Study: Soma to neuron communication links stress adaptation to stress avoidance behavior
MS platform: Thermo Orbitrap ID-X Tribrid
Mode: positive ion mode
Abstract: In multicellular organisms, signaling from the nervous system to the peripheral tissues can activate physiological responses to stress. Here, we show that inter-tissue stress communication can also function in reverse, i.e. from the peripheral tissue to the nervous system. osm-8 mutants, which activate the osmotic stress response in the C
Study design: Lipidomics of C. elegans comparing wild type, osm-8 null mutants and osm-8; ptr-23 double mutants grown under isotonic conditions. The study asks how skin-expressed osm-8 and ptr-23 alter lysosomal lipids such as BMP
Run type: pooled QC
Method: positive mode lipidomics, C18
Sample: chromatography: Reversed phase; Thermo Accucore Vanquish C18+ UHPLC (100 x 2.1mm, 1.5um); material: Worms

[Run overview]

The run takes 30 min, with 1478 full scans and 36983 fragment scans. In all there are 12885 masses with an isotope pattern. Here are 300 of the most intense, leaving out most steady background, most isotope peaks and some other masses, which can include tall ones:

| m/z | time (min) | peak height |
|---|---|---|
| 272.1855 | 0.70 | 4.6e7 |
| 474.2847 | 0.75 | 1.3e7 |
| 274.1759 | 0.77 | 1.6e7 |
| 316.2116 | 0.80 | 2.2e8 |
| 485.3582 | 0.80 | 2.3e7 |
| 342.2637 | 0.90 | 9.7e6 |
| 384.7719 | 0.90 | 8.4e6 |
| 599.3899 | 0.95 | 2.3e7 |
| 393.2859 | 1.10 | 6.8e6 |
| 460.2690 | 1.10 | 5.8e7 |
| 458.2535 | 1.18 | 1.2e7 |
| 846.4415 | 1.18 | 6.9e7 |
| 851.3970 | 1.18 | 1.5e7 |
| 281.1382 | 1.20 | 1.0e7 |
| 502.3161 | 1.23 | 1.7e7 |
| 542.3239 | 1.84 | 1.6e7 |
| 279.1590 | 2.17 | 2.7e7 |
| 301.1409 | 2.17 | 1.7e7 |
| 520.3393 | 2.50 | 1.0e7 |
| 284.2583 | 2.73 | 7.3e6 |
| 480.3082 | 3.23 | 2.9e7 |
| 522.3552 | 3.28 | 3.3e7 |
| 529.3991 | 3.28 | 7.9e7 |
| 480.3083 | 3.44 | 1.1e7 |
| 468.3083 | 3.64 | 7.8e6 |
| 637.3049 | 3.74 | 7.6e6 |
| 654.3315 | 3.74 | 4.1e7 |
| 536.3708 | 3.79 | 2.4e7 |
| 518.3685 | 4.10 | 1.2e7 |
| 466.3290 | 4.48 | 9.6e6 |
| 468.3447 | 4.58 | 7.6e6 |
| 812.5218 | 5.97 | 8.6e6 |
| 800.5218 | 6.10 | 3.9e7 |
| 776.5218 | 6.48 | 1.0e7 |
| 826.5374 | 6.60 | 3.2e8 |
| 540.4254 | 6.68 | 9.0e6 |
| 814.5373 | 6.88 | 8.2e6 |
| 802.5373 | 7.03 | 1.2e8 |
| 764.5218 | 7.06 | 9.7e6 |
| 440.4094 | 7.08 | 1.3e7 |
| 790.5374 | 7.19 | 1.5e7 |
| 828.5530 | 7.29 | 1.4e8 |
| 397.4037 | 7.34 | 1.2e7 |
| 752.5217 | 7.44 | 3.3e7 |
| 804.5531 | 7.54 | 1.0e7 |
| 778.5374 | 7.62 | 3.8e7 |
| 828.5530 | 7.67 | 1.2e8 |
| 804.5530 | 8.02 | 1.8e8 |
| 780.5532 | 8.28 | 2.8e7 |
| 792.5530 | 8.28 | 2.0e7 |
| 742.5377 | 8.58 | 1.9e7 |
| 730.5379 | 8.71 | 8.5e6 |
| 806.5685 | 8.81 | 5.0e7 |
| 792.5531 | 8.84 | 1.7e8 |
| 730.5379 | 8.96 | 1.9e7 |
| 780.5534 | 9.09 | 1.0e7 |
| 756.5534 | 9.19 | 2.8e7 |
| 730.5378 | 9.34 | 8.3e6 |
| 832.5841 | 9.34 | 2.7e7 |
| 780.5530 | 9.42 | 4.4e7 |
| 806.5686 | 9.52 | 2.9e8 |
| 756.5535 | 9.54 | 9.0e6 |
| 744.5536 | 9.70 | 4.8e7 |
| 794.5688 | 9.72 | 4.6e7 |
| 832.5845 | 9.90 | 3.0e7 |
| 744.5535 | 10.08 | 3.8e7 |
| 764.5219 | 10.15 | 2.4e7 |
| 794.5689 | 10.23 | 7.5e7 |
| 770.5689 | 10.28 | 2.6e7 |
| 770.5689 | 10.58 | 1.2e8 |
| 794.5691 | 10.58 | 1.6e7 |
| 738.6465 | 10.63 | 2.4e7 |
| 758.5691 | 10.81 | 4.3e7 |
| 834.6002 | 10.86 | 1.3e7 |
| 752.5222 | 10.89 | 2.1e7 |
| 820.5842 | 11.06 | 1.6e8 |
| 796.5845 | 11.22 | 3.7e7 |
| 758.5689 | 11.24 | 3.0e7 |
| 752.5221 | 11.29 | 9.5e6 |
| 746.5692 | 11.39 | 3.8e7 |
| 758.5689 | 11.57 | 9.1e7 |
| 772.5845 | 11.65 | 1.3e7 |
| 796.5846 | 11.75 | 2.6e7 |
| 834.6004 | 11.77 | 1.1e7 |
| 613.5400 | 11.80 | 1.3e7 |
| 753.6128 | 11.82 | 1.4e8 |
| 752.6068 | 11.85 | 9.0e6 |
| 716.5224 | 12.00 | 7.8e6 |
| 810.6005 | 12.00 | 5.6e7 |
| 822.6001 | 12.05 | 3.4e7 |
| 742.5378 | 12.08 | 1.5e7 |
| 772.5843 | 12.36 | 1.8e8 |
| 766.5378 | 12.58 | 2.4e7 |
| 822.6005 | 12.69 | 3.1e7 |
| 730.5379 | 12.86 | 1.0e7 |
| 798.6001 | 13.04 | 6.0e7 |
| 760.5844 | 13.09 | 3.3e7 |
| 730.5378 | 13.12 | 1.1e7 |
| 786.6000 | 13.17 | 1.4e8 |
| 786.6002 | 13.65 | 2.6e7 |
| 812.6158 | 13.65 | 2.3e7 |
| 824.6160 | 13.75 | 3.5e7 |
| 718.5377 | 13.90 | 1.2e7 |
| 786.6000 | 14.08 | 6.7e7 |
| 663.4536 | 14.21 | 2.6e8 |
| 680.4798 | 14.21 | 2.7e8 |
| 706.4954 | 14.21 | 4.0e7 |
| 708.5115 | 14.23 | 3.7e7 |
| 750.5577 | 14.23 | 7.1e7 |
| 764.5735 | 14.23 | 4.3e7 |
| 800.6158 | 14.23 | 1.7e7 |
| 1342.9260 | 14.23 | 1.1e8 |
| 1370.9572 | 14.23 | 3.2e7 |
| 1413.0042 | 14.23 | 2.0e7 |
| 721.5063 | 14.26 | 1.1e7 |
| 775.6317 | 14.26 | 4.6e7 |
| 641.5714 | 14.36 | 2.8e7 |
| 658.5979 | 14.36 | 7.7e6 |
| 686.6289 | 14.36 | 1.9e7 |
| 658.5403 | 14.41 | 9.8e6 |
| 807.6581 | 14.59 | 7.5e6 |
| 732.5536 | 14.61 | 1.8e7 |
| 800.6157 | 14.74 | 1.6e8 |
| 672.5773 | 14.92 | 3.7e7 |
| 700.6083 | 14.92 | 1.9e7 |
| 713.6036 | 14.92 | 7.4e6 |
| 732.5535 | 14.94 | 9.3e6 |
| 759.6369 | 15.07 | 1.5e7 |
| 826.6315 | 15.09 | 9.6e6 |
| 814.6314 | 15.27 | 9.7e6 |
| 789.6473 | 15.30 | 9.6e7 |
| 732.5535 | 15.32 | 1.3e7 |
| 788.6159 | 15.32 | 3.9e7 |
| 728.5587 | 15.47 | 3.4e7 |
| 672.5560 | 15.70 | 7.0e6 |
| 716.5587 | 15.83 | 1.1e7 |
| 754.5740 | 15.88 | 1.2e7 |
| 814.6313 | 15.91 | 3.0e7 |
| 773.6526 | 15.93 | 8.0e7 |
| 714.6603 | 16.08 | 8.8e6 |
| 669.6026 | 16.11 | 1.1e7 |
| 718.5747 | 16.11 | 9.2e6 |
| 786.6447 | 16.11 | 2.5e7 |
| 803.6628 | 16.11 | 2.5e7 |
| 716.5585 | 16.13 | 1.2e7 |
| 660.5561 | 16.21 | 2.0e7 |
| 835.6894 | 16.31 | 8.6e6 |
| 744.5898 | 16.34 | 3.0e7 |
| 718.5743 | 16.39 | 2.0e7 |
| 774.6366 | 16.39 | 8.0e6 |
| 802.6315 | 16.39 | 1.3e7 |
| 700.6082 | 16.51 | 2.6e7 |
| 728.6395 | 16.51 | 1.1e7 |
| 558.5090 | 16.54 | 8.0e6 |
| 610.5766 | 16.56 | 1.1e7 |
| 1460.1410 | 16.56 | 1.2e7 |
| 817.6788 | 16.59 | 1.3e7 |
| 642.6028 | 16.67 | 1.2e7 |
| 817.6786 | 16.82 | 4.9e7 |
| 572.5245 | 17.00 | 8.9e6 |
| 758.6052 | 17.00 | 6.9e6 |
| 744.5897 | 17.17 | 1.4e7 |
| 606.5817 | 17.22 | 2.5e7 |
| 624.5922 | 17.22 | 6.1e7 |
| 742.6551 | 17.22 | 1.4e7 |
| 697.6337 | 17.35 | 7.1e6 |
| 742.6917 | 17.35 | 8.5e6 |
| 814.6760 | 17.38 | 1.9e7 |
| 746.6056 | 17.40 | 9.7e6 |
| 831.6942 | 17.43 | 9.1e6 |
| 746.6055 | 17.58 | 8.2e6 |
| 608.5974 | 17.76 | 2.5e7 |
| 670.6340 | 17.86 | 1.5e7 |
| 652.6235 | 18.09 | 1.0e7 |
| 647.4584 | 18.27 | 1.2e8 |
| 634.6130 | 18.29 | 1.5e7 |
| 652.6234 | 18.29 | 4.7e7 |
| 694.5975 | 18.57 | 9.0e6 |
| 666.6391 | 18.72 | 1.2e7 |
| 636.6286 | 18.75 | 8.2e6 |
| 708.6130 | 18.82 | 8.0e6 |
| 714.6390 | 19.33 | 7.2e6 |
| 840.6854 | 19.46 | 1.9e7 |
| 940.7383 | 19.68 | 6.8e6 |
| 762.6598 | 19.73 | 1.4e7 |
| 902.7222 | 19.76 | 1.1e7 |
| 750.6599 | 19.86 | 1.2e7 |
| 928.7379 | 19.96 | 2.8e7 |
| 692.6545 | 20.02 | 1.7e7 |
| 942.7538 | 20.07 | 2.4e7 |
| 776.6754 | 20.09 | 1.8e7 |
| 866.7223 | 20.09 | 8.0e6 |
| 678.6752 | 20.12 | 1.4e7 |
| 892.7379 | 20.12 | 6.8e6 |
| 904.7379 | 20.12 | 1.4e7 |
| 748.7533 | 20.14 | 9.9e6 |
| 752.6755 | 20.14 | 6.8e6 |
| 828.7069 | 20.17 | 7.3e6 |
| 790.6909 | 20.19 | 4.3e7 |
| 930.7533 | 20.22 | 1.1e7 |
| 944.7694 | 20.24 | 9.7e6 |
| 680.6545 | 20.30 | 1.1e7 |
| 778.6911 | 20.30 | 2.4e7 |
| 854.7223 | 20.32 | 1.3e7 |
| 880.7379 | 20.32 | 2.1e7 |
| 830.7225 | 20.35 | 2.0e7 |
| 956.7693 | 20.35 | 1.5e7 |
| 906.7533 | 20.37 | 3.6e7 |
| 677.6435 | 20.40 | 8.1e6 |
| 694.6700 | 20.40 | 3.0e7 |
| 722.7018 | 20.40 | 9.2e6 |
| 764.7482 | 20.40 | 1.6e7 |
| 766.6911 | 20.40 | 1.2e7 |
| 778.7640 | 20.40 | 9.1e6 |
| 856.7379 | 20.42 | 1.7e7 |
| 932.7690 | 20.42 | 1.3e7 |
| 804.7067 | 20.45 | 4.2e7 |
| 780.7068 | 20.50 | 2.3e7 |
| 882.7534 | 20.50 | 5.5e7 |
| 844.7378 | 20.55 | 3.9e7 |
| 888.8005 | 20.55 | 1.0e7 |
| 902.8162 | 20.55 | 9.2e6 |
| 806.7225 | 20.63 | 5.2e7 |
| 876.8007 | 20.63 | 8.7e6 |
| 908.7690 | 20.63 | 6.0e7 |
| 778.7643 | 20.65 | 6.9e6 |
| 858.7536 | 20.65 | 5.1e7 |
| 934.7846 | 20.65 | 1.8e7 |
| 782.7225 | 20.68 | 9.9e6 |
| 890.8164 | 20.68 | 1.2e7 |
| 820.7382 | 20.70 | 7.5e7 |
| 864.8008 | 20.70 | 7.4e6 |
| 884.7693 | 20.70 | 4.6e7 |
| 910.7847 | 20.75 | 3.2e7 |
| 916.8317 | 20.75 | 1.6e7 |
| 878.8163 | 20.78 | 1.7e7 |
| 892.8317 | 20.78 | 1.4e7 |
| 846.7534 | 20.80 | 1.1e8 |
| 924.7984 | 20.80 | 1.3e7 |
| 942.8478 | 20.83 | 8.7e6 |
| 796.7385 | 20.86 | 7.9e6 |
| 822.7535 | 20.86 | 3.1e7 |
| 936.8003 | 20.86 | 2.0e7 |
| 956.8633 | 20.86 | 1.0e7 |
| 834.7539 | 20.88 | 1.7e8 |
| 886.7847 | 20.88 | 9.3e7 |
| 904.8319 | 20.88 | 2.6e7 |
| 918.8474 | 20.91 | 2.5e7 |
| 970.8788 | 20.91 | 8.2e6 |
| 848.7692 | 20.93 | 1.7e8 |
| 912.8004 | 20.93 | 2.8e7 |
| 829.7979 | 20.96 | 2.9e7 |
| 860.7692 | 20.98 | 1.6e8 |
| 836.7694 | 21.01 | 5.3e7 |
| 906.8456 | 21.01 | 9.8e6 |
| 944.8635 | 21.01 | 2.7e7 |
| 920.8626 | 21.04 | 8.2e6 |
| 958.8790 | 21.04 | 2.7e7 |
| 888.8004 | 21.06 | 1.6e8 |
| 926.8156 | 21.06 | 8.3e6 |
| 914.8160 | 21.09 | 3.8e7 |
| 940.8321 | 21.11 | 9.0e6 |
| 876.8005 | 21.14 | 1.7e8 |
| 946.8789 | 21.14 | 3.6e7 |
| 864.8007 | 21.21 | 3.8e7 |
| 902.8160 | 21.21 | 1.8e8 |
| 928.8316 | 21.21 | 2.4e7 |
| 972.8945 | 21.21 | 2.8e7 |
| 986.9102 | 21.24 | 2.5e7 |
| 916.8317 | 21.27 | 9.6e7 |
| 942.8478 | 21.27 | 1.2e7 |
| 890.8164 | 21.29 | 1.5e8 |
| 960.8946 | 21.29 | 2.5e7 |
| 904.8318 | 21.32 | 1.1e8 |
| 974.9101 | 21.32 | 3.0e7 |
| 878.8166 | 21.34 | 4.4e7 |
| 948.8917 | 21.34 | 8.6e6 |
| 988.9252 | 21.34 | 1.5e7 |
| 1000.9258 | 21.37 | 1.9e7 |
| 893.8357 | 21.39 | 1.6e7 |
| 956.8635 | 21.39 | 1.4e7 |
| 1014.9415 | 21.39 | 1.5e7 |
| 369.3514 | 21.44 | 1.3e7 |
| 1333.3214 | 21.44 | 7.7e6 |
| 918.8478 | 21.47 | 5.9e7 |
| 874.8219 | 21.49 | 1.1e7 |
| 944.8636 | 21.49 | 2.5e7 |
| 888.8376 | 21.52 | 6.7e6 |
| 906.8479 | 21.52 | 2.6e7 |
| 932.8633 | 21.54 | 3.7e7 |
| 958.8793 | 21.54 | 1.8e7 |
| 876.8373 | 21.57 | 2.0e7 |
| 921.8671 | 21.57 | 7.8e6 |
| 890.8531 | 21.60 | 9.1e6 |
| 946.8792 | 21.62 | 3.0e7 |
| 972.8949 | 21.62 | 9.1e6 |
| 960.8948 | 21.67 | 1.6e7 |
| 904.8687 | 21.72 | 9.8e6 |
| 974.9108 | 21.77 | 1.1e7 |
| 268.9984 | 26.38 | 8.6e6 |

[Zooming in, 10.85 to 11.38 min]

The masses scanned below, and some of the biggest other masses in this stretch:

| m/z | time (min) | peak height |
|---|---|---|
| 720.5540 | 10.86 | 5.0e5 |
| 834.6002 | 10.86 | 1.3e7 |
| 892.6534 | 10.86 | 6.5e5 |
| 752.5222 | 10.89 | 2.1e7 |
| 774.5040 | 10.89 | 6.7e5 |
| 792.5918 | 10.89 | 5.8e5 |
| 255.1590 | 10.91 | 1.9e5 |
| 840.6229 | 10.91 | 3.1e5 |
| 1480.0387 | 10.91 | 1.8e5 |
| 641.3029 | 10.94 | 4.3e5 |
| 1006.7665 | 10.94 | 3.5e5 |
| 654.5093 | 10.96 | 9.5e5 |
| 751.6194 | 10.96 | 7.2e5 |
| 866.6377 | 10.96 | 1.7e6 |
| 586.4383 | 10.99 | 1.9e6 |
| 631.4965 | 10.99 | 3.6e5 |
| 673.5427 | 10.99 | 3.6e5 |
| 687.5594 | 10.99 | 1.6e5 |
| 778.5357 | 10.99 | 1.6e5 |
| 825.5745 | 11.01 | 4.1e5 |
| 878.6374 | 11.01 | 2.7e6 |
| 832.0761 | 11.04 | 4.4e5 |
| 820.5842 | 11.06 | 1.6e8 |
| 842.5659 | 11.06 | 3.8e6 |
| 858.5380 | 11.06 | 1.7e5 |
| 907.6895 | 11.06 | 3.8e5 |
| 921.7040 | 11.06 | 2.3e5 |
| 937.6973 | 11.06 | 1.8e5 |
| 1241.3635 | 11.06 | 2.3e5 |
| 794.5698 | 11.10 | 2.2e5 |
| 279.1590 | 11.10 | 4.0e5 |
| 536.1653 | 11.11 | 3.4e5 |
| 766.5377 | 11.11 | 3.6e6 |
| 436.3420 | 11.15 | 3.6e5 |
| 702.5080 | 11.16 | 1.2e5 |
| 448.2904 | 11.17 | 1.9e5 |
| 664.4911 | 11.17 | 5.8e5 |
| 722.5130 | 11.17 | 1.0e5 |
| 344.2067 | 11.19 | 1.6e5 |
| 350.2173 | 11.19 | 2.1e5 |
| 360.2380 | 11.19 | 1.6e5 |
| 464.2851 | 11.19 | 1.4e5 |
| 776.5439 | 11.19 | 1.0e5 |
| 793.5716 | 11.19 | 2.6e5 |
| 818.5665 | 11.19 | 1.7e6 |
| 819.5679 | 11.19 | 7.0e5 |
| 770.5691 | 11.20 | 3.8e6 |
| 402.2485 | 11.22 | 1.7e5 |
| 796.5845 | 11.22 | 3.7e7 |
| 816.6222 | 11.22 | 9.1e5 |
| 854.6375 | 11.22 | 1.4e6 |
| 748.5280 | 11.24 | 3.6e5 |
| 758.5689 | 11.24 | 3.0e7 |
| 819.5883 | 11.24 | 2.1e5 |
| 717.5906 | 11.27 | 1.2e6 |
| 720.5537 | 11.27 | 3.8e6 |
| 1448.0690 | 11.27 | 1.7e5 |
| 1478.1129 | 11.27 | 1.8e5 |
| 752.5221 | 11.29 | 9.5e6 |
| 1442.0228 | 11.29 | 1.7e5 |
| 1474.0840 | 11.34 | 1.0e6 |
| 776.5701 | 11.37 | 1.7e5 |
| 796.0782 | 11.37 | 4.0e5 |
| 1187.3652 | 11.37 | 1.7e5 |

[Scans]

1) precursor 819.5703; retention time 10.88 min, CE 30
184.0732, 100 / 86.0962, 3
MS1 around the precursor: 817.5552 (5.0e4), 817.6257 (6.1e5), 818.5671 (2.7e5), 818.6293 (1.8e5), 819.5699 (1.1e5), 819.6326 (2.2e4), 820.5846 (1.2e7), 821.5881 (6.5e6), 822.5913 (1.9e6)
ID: The ion is C45H82NNaO8P+. The selected precursor is its M+1 isotope peak. Confidence 0.91.

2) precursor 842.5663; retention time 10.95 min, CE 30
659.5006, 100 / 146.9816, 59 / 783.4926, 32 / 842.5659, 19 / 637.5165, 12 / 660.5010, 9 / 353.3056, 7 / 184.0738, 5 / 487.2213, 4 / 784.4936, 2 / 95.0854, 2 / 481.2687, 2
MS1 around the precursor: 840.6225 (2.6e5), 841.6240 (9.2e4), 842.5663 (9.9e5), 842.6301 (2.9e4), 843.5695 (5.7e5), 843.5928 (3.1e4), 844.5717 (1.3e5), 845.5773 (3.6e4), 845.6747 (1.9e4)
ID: Ion C47H82NNaO8P+, likely [M+Na]+ of C47H82NO8P; structure open. Confidence 0.97. Likely class: Glycerophospholipids.
Peaks:
146.9816 C2H5NaO4P+
783.4926 C44H73NaO8P+ (loss of C3H9N)
842.5659 C47H82NNaO8P+ (precursor)

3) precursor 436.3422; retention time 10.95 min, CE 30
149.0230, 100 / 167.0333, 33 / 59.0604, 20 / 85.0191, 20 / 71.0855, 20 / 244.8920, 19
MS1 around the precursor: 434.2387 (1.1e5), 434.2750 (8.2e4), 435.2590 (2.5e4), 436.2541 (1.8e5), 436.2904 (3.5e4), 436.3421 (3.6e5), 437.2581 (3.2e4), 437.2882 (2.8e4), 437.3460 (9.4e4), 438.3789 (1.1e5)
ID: Ion C26H46NO4+, likely [M+NH4]+ of C26H42O4; structure open. Confidence 0.90. Likely class: Benzene and substituted derivatives.
Peaks:
71.0855 C5H11+
149.0230 C8H5O3+
167.0333 C8H7O4+
Chance of each structure for C26H42O4 [M+NH4]+:
Dinonyl phthalate, CCCCCCCCCOC(=O)c1ccccc1C(=O)OCCCCCCCCC, p=11%
Octyl decyl phthalate, CCCCCCCCCCOC(=O)c1ccccc1C(=O)OCCCCCCCC, p=5%
1-O-heptyl 2-O-undecyl benzene-1,2-dicarboxylate, CCCCCCCCCCCOC(=O)c1ccccc1C(=O)OCCCCCCC, p=4%
bis(2-ethylheptyl) benzene-1,2-dicarboxylate, CCCCCC(CC)COC(=O)c1ccccc1C(=O)OCC(CC)CCCCC, p=3%
none of these, p=77%

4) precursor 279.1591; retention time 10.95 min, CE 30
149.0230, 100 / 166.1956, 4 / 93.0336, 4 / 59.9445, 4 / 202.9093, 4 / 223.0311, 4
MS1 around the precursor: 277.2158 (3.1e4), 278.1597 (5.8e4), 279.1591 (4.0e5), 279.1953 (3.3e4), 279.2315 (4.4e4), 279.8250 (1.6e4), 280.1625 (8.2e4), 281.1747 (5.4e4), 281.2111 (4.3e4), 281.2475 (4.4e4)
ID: The ion is C16H23O4+. Confidence 0.99. Likely class: Benzene and substituted derivatives.
Peaks:
149.0230 C8H5O3+ (loss of C8H18O)
Chance of each structure for C16H22O4 [M+H]+:
Diisobutyl phthalate, CC(C)COC(=O)c1ccccc1C(=O)OCC(C)C, p=29%
Dibutyl phthalate, CCCCOC(=O)c1ccccc1C(=O)OCCCC, p=7%
Butyl isobutyl phthalate, CCCCOC(=O)c1ccccc1C(=O)OCC(C)C, p=4%
2-Methyl butyl propyl phthalate, CCCOC(=O)c1ccccc1C(=O)OCC(C)CC, p=3%
none of these, p=57%

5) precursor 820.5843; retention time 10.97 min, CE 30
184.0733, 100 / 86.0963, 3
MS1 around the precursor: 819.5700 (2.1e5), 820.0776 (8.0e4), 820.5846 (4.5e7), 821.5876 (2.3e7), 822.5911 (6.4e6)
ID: Appears at about the same time as scan 2, and the two masses fit one molecule, C47H82NO8P, as [M+Na]+ there and [M+H]+ here. So this ion is probably C47H83NO8P+.
Peaks:
184.0733 C5H15NO4P+

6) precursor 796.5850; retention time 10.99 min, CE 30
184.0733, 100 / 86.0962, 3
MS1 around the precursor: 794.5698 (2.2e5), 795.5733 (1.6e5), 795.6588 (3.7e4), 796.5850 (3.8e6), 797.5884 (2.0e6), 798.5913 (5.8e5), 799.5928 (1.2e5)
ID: Tentative composition C45H83NO8P+.
Peaks:
184.0733 C5H15NO4P+

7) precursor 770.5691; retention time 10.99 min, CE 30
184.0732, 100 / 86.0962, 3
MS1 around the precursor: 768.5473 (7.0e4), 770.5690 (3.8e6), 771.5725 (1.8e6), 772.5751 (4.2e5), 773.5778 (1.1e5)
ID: Ion C43H81NO8P+, likely [M+H]+ of C43H80NO8P; structure open. Confidence 0.98. Likely class: Glycerophospholipids.
Peaks:
184.0732 C5H15NO4P+

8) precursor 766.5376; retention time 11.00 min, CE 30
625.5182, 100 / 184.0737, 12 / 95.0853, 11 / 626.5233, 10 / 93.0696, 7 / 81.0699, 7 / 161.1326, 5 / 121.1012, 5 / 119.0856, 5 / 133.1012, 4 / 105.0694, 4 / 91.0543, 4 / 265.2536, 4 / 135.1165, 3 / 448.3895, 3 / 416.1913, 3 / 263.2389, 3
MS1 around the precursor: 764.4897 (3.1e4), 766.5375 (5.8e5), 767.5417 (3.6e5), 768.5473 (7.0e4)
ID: The ion is C43H77NO8P+. Confidence 1.00. Likely class: Glycerophospholipids.
Peaks:
81.0699 C6H9+
93.0696 C7H9+
95.0853 C7H11+
105.0694 C8H9+
119.0856 C9H11+
121.1012 C9H13+
133.1012 C10H13+
161.1326 C12H17+
184.0737 C5H15NO4P+
625.5182 C41H69O4+ (loss of C2H8NO4P)

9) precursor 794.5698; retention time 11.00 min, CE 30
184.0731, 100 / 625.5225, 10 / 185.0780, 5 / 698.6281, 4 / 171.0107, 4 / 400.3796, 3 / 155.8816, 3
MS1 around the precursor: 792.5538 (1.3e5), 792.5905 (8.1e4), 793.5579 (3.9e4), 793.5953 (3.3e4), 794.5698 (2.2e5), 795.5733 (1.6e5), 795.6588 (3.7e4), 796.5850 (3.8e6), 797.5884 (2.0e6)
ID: The ion is C45H81NO8P+. Confidence 1.00. Likely class: Glycerophospholipids.
Peaks:
184.0731 C5H15NO4P+

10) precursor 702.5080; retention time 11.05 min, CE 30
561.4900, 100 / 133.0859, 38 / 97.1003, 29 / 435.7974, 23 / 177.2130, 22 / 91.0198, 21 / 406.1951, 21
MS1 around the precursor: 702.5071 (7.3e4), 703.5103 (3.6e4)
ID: phosphatidylethanolamine; PE 33:2; C38H72NO8P; [M+H]+.
Peaks:
97.1003 C7H13+

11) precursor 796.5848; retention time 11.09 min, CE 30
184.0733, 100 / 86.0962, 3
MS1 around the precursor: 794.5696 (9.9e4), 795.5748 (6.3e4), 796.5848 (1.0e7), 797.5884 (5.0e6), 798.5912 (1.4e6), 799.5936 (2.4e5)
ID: Tentative composition C45H83NO8P+.
Peaks:
184.0733 C5H15NO4P+

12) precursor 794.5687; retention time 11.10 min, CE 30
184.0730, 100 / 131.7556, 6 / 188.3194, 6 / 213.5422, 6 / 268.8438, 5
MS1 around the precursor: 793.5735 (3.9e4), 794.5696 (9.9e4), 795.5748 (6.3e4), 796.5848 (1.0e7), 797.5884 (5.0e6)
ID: Ion C45H81NO8P+, likely [M+H]+ of C45H80NO8P; structure open. Confidence 0.83. Likely class: Glycerophospholipids. This scan alone may not settle the call.
Peaks:
184.0730 C5H15NO4P+

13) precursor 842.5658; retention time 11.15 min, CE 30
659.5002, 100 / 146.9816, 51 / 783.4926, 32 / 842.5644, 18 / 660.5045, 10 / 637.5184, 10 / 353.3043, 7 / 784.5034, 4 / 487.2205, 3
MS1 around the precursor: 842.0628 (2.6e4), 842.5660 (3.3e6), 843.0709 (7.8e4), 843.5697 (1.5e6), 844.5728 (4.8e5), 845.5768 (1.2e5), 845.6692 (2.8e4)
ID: Ion C47H82NNaO8P+, likely [M+Na]+ of C47H82NO8P; structure open. Confidence 0.97. Likely class: Glycerophospholipids.
Peaks:
146.9816 C2H5NaO4P+
353.3043 C22H41O3+
637.5184 C42H69O4+
783.4926 C44H73NaO8P+ (loss of C3H9N)
842.5644 C47H82NNaO8P+ (precursor)

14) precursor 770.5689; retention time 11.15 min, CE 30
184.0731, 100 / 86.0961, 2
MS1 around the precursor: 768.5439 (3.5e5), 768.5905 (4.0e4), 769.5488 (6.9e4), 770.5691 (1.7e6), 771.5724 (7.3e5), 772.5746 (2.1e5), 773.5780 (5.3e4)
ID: Ion C43H81NO8P+, likely [M+H]+ of C43H80NO8P; structure open. Confidence 0.98. Likely class: Glycerophospholipids.
Peaks:
184.0731 C5H15NO4P+

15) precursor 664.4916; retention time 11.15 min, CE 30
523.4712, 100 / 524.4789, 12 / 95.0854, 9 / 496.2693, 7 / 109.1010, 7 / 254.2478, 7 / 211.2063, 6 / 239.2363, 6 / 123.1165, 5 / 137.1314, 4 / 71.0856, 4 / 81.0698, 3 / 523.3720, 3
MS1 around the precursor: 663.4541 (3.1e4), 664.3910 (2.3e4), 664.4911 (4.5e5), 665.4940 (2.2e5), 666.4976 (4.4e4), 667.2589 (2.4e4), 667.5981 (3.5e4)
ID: Lipid: PE 30:0 (C35H70NO8P, [M+H]+). Sum composition; the individual chains are not resolved.
Peaks:
95.0854 C7H11+
109.1010 C8H13+
123.1165 C9H15+
239.2363 C16H31O+
254.2478 C16H32NO+
523.4712 C33H63O4+ (loss of C2H8NO4P)

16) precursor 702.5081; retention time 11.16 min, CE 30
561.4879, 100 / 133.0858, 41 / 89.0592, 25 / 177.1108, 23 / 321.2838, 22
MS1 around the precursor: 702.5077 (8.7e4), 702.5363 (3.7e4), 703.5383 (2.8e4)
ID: Lipid: PE 33:2 (C38H72NO8P, [M+H]+).
Peaks:
561.4879 C36H65O4+ (loss of C2H8NO4P)

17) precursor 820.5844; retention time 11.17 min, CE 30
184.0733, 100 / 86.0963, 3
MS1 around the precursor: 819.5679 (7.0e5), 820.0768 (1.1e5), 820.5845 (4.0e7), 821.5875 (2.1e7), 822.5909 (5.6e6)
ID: This mass peaks at the same time as that of scan 2, and the two masses fit one molecule, C47H82NO8P, as [M+Na]+ there and [M+H]+ here. That would make the ion C47H83NO8P+.
Peaks:
184.0733 C5H15NO4P+

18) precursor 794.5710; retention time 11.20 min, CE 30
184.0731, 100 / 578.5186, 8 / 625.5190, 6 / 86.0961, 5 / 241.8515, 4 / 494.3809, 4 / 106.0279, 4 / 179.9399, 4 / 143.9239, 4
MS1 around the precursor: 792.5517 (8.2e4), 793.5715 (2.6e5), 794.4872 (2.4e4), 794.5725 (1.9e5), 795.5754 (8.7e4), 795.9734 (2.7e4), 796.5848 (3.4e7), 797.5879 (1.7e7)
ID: The ion is C45H81NO8P+. Confidence 1.00. Likely class: Glycerophospholipids.
Peaks:
86.0961 C5H12N+
184.0731 C5H15NO4P+
625.5190 C41H69O4+ (loss of C4H12NO4P)

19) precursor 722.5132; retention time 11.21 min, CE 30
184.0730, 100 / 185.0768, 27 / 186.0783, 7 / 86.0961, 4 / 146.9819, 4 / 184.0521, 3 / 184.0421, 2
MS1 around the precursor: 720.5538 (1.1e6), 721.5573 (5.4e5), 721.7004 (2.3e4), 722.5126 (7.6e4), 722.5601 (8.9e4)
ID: The ion is C41H73NO7P+. Confidence 0.99. Likely class: Glycerophospholipids.
Peaks:
184.0730 C5H15NO4P+

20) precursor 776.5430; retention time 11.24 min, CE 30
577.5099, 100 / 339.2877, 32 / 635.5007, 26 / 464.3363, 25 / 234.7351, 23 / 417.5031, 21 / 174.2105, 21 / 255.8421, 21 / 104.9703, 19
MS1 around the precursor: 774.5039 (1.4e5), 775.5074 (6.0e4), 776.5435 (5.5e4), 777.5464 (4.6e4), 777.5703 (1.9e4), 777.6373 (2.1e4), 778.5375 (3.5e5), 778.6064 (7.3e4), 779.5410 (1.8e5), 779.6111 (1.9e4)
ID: A weak lead: PS 35:1, C41H78NO10P, [M+H]+. Confidence 0.55.
Peaks:
339.2877 C21H39O3+
464.3363 C27H46NO5+
635.5007 C35H72O7P+ (loss of C6H7NO3)

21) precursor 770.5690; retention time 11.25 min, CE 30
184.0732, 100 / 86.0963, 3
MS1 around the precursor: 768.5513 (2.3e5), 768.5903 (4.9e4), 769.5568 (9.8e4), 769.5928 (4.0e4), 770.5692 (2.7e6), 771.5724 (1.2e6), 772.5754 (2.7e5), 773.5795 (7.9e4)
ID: Ion C43H81NO8P+, likely [M+H]+ of C43H80NO8P; structure open. Confidence 0.98. Likely class: Glycerophospholipids.
Peaks:
184.0732 C5H15NO4P+

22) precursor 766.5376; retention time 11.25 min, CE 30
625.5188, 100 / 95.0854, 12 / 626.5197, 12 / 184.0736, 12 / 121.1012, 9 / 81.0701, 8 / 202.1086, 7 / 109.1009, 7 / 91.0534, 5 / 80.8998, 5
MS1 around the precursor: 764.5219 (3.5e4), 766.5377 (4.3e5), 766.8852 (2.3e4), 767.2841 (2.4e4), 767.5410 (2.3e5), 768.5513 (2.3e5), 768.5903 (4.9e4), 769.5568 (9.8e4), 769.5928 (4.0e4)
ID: The ion is C43H77NO8P+. Confidence 1.00.
Peaks:
81.0701 C6H9+
91.0534 C7H7+
95.0854 C7H11+
109.1009 C8H13+
121.1012 C9H13+
184.0736 C5H15NO4P+
625.5188 C41H69O4+ (loss of C2H8NO4P)

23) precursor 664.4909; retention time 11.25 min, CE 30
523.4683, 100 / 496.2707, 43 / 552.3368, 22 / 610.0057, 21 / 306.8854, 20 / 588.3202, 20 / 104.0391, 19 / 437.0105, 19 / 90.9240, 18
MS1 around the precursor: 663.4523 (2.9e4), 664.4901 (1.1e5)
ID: Level 3: PE 30:0 | C35H70NO8P | [M+H]+.

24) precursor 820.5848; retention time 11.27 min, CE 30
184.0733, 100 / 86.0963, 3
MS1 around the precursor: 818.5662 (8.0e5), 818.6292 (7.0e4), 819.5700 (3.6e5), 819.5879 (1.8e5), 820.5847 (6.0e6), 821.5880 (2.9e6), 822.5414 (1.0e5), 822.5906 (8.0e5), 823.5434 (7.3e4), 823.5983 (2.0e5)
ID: This mass peaks at the same time as that of scan 2, and the two masses fit one molecule, C47H82NO8P, as [M+Na]+ there and [M+H]+ here. So this ion is probably C47H83NO8P+.
Peaks:
184.0733 C5H15NO4P+

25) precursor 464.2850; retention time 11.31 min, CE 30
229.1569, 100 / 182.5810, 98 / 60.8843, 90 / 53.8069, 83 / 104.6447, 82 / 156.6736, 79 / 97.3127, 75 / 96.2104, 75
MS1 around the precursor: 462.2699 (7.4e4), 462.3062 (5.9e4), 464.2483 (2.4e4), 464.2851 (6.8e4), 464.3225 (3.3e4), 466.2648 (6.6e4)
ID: Tentative composition C22H42NO9+. This ion alone may not settle the call. Some main peaks are unassigned, so the spectrum may be mixed.

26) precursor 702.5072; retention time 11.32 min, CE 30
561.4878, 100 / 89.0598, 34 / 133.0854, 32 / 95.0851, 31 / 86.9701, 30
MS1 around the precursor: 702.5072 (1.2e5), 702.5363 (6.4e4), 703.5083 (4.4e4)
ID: The ion is C43H69NNaO5+. This ion alone may not settle the call. Confidence 0.98.
Peaks:
95.0851 C7H11+
561.4878 C36H65O4+ (loss of C7H4NNaO)

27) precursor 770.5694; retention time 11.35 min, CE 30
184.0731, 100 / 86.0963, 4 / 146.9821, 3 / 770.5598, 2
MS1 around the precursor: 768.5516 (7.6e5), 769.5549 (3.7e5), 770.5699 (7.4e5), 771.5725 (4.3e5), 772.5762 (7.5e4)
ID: Ion C43H81NO8P+, likely [M+H]+ of C43H80NO8P; structure open. Confidence 0.97. Likely class: Glycerophospholipids.
Peaks:
184.0731 C5H15NO4P+
770.5598 C43H81NO8P+ (precursor)

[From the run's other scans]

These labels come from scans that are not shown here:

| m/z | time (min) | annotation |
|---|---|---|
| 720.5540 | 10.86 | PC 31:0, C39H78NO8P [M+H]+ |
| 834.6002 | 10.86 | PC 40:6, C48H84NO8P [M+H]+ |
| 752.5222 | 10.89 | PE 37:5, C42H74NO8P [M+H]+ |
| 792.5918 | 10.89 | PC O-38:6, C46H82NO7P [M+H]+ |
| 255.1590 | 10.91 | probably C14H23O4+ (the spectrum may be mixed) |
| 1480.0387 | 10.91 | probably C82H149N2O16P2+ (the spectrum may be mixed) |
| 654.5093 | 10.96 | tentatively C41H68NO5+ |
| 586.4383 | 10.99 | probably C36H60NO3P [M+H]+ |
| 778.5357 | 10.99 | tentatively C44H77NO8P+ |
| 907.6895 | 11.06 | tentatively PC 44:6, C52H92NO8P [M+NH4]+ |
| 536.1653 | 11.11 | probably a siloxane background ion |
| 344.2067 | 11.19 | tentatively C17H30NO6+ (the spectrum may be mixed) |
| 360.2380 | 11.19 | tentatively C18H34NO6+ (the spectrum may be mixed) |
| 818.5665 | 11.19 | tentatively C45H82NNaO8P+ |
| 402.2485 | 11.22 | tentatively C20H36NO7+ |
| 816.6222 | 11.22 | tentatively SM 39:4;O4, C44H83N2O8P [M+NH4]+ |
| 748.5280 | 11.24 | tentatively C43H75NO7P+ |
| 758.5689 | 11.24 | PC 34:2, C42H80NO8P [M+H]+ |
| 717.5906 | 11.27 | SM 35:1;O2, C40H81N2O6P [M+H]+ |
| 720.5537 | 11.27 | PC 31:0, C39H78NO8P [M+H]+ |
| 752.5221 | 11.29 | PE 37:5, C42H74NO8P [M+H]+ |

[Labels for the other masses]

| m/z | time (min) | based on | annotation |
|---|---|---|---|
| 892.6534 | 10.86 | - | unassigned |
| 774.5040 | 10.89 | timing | probably [M+Na]+ of the molecule that gives 752.5222 (PE 37:5) |
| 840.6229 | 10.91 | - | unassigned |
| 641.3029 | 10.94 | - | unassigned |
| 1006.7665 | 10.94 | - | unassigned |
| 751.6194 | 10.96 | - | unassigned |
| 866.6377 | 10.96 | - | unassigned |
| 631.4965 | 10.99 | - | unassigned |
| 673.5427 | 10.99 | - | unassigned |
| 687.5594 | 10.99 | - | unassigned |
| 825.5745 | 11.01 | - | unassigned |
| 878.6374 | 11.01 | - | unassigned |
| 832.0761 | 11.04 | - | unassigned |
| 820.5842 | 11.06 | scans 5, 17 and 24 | probably C47H82NO8P [M+H]+ |
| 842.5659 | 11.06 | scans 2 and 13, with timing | probably [M+Na]+ of the molecule that gives 820.5842 (C47H82NO8P) |
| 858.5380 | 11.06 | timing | probably [M+K]+ of the molecule that gives 820.5842 (C47H82NO8P) |
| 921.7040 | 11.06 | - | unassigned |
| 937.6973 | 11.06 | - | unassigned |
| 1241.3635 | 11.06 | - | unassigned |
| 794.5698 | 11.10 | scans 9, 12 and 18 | probably C45H80NO8P [M+H]+ |
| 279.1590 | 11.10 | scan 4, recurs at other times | C16H23O4+ (perhaps background, or a peak's tail) |
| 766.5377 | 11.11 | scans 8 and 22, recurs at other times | C43H77NO8P+ (perhaps background, or a peak's tail) |
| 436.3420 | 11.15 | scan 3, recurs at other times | probably C26H42O4 [M+NH4]+ (perhaps background, or a peak's tail) |
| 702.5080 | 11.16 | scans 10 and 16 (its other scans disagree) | PE 33:2, C38H72NO8P [M+H]+ |
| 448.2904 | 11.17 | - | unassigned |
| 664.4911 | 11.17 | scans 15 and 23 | PE 30:0, C35H70NO8P [M+H]+ |
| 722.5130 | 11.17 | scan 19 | C41H73NO7P+ |
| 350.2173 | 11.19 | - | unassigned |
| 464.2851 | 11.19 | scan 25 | tentatively C22H42NO9+ (the spectrum may be mixed) |
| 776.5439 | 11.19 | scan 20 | tentatively PS 35:1, C41H78NO10P [M+H]+ |
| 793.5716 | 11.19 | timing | probably [M+NH4]+ of the molecule that gives 776.5439 (tentatively PS 35:1) |
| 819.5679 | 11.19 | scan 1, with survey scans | probably an isotope peak of 818.5665 |
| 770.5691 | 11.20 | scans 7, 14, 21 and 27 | probably C43H80NO8P [M+H]+ |
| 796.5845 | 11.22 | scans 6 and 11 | tentatively C45H83NO8P+ |
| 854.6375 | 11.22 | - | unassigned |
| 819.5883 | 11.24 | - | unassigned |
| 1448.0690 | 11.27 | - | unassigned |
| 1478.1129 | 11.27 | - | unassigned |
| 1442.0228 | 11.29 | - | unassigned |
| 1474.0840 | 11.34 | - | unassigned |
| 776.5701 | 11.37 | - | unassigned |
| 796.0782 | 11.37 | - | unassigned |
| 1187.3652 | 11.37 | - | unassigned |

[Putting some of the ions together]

- At 10.89 min, 2 masses probably come from one molecule, PE 37:5 (C42H74NO8P): 752.5222 [M+H]+ and 774.5040 [M+Na]+.
- At 11.06 min, 3 masses probably come from one molecule, C47H82NO8P: 820.5842 [M+H]+, 842.5659 [M+Na]+ and 858.5380 [M+K]+.
- At 11.19 min, 2 masses probably come from one molecule, tentatively PS 35:1 (C41H78NO10P): 776.5439 [M+H]+ and 793.5716 [M+NH4]+.